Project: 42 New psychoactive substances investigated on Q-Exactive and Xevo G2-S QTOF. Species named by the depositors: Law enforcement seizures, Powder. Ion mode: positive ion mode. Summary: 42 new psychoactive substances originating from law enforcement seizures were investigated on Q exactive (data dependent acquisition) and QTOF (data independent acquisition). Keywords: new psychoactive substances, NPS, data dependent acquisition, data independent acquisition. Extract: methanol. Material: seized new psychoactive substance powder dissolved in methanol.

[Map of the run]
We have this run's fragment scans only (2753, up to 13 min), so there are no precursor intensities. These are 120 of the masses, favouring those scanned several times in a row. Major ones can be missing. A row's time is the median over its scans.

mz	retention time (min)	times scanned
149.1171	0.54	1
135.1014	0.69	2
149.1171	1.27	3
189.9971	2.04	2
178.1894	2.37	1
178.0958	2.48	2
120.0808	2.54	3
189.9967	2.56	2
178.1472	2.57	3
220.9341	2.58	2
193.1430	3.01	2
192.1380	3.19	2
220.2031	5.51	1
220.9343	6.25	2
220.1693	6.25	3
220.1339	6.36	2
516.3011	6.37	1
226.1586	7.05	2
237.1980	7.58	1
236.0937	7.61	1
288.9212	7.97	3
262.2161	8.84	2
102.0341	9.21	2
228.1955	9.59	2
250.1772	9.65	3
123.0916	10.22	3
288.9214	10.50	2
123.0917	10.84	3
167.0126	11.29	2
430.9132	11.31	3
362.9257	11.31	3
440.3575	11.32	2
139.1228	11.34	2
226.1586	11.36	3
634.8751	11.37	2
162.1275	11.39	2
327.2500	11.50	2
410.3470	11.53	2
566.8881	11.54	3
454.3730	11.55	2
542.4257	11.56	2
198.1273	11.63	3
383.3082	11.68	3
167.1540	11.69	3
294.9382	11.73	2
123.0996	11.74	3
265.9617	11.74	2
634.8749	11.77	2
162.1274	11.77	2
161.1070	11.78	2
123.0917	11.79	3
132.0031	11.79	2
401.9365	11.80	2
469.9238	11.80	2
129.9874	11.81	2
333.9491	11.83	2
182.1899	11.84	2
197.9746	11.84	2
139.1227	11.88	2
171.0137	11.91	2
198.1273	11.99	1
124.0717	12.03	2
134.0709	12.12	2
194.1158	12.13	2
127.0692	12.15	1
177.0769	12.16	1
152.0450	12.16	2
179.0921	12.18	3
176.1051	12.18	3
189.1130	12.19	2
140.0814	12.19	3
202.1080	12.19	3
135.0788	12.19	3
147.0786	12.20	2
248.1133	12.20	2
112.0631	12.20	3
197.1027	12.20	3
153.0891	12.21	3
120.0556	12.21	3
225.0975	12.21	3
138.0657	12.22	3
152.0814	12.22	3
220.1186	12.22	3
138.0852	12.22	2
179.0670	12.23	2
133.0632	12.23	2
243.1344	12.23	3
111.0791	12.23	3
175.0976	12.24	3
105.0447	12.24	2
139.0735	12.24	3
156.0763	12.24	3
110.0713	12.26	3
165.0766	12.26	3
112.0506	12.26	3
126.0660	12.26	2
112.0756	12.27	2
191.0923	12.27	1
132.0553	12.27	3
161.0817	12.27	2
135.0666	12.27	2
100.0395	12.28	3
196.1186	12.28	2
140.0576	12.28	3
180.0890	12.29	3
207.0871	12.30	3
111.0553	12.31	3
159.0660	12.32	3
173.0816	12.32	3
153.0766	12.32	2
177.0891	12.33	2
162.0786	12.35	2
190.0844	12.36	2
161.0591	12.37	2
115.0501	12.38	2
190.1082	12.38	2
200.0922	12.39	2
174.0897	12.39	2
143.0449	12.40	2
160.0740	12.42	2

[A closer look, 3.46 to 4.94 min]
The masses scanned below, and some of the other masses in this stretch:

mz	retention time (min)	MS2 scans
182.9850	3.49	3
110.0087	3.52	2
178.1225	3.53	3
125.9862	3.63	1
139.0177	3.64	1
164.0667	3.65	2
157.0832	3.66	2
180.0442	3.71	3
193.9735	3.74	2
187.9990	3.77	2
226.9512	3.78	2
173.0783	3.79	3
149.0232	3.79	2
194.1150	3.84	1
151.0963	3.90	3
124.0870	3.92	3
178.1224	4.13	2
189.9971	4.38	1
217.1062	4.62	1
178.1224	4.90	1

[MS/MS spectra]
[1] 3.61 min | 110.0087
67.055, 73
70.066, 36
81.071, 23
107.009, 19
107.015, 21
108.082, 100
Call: Not annotated.

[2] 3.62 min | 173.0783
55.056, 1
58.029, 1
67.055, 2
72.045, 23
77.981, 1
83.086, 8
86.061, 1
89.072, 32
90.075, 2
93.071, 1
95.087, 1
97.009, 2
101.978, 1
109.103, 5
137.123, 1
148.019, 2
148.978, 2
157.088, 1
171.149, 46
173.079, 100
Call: Ion formula probably C6H14NaO4+. The call may need more than this one scan. Much of the strong signal is not assigned to this ion.

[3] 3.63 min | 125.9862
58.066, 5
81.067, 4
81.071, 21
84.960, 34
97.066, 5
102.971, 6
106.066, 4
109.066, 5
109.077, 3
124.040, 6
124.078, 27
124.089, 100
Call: Unassigned.

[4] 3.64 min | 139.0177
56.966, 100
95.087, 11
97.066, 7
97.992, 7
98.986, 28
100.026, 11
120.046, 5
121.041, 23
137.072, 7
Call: Probably not a sample metabolite as such: calcium adduct ion, CaC4H7N2O+. A better scan would help confirm this. (p = 0.90)

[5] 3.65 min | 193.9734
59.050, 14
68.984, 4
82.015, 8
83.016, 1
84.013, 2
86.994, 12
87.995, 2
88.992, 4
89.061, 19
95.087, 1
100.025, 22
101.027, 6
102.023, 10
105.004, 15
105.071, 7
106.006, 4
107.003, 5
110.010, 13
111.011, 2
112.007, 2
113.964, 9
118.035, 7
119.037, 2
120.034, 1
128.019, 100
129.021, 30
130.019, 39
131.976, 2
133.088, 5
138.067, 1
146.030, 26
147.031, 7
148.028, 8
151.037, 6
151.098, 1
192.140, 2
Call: Not annotated.

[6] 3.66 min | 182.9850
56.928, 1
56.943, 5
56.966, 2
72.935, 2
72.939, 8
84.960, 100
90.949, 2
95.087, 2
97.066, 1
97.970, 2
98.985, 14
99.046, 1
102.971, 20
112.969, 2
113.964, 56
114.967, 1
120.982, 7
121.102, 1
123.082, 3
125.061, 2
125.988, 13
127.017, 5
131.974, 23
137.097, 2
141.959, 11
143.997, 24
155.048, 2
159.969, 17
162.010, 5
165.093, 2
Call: Likely inorganic or metal-containing ion. A better scan would help confirm this. (p = 0.78)

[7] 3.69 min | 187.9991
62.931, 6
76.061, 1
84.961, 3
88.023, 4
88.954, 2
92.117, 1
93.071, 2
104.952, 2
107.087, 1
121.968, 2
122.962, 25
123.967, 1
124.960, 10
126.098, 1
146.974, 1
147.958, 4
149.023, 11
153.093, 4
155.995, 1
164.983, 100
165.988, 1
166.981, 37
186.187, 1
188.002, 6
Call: Likely inorganic or metal-containing ion. (p = 0.80)

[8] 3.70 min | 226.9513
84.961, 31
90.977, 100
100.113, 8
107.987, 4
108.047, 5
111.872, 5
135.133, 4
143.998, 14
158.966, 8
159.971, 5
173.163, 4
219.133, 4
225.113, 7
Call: Likely salt cluster ion. (p = 0.80)

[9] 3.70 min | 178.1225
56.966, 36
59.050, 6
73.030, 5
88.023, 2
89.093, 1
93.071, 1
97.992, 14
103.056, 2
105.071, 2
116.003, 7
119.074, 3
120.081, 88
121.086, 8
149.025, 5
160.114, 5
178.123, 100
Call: Likely 5-methyl-2-phenylmorpholine, CC1COC(c2ccccc2)CN1 (C11H15NO, [M+H]+). (p = 0.72).
Chance of each structure for C11H15NO [M+H]+:
5-methyl-2-phenylmorpholine, CC1COC(c2ccccc2)CN1, p=0.72
not listed, p=0.28
Fragment ions:
m/z 178.123 C11H16NO+ precursor
m/z 160.114 C11H14N+ loss of H2O
m/z 120.081 C8H10N+ loss of C3H6O
m/z 59.050 C3H7O+

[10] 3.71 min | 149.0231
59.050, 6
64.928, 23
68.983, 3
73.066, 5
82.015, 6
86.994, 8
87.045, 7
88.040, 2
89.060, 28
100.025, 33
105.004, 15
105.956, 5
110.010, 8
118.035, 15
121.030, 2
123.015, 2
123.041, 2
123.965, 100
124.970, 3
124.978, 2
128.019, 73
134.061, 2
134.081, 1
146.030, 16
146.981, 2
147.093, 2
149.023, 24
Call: Fragments with one fitting formula: 87.045 C4H7O2+.

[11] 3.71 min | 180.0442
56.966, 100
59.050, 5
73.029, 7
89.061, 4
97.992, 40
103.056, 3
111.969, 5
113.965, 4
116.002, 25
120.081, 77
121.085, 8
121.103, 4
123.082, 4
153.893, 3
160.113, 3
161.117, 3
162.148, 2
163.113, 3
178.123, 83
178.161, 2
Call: Probably not a sample metabolite as such: calcium adduct ion, CaC6H10N3O+. A better scan would help confirm this. (p = 0.88)

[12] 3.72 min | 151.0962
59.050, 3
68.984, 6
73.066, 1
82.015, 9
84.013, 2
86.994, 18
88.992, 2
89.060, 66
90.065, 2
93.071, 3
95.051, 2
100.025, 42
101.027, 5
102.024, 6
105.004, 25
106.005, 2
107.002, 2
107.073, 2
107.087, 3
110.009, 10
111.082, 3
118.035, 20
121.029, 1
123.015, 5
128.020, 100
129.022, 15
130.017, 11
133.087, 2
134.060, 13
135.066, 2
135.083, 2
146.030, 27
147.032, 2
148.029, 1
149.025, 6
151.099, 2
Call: Ion formula C6H15O4+; adduct and structure open. Much of the strong signal is not assigned to this ion.

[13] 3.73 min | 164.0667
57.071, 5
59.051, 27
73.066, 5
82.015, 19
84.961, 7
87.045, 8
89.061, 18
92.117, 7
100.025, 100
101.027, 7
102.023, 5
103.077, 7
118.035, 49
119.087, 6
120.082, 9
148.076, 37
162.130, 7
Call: Probably not a sample metabolite as such: magnesium adduct ion, MgC6H10N3O+. A better scan would help confirm this. (p = 0.88)

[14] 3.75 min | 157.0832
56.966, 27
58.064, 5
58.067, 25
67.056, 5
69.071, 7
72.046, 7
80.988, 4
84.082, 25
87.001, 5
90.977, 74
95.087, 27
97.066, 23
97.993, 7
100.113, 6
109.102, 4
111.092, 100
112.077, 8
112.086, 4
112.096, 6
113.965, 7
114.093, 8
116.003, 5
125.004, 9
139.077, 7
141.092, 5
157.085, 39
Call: Fragments with one fitting formula: 111.092 C6H11N2+.

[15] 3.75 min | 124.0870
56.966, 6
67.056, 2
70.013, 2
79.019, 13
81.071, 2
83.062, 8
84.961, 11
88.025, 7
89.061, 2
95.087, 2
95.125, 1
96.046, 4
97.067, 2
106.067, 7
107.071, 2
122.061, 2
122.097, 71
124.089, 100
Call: Ion formula probably C6H10N3+.

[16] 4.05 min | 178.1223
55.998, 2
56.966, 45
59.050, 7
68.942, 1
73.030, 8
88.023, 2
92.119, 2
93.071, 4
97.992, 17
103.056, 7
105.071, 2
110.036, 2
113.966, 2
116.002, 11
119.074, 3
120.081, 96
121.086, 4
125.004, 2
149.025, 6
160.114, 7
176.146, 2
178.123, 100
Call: Likely 5-methyl-2-phenylmorpholine, CC1COC(c2ccccc2)CN1 (C11H15NO, [M+H]+). (p = 0.71).
Chance of each structure for C11H15NO [M+H]+:
5-methyl-2-phenylmorpholine, CC1COC(c2ccccc2)CN1, p=0.71
not listed, p=0.29
Fragment ions:
m/z 178.123 C11H16NO+ precursor
m/z 160.114 C11H14N+ loss of H2O
m/z 120.081 C8H10N+ loss of C3H6O
m/z 103.056 C8H7+ loss of C3H9NO
m/z 59.050 C3H7O+

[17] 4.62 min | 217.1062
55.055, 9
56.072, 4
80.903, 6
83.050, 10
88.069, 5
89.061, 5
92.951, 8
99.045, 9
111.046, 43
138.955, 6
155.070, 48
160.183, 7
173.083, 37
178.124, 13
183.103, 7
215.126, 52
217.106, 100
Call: Ion formula probably C10H17O5+. This ion alone may not settle the call.

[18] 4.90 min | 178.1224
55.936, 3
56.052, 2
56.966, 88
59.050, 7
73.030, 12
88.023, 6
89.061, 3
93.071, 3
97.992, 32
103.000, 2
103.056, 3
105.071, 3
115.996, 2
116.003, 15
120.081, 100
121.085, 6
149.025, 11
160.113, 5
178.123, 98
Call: Ion formula probably C11H16NO+.

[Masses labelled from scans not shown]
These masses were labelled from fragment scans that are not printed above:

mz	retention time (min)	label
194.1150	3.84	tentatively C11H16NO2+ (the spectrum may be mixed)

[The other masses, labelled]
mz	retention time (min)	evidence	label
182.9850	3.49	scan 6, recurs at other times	probably an inorganic or metal-containing ion (perhaps background, or a peak's tail)
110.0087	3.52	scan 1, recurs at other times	unknown (perhaps background, or a peak's tail)
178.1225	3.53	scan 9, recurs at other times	likely 5-methyl-2-phenylmorpholine, C11H15NO [M+H]+ (perhaps background, or a peak's tail)
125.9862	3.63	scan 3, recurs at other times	unknown (perhaps background, or a peak's tail)
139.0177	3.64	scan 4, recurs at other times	probably a calcium adduct ion (perhaps background, or a peak's tail)
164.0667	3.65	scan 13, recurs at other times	probably a magnesium adduct ion (perhaps background, or a peak's tail)
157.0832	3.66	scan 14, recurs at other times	unknown (perhaps background, or a peak's tail)
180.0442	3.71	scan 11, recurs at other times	probably a calcium adduct ion (perhaps background, or a peak's tail)
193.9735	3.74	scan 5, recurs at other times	unknown (perhaps background, or a peak's tail)
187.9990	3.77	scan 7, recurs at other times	probably an inorganic or metal-containing ion (perhaps background, or a peak's tail)
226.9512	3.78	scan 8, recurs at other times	probably a salt cluster ion (perhaps background, or a peak's tail)
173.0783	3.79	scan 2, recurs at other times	tentatively C6H14NaO4+ (the spectrum may be mixed) (perhaps background, or a peak's tail)
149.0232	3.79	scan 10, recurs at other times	unknown (perhaps background, or a peak's tail)
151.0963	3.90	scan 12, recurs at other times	probably C6H15O4+ (the spectrum may be mixed) (perhaps background, or a peak's tail)
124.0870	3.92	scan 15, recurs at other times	tentatively C6H10N3+ (perhaps background, or a peak's tail)
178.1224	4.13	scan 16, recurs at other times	likely 5-methyl-2-phenylmorpholine, C11H15NO [M+H]+ (perhaps background, or a peak's tail)
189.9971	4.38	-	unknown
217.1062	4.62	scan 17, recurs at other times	tentatively C10H17O5+ (perhaps background, or a peak's tail)
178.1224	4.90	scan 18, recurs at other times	tentatively C11H16NO+ (perhaps background, or a peak's tail)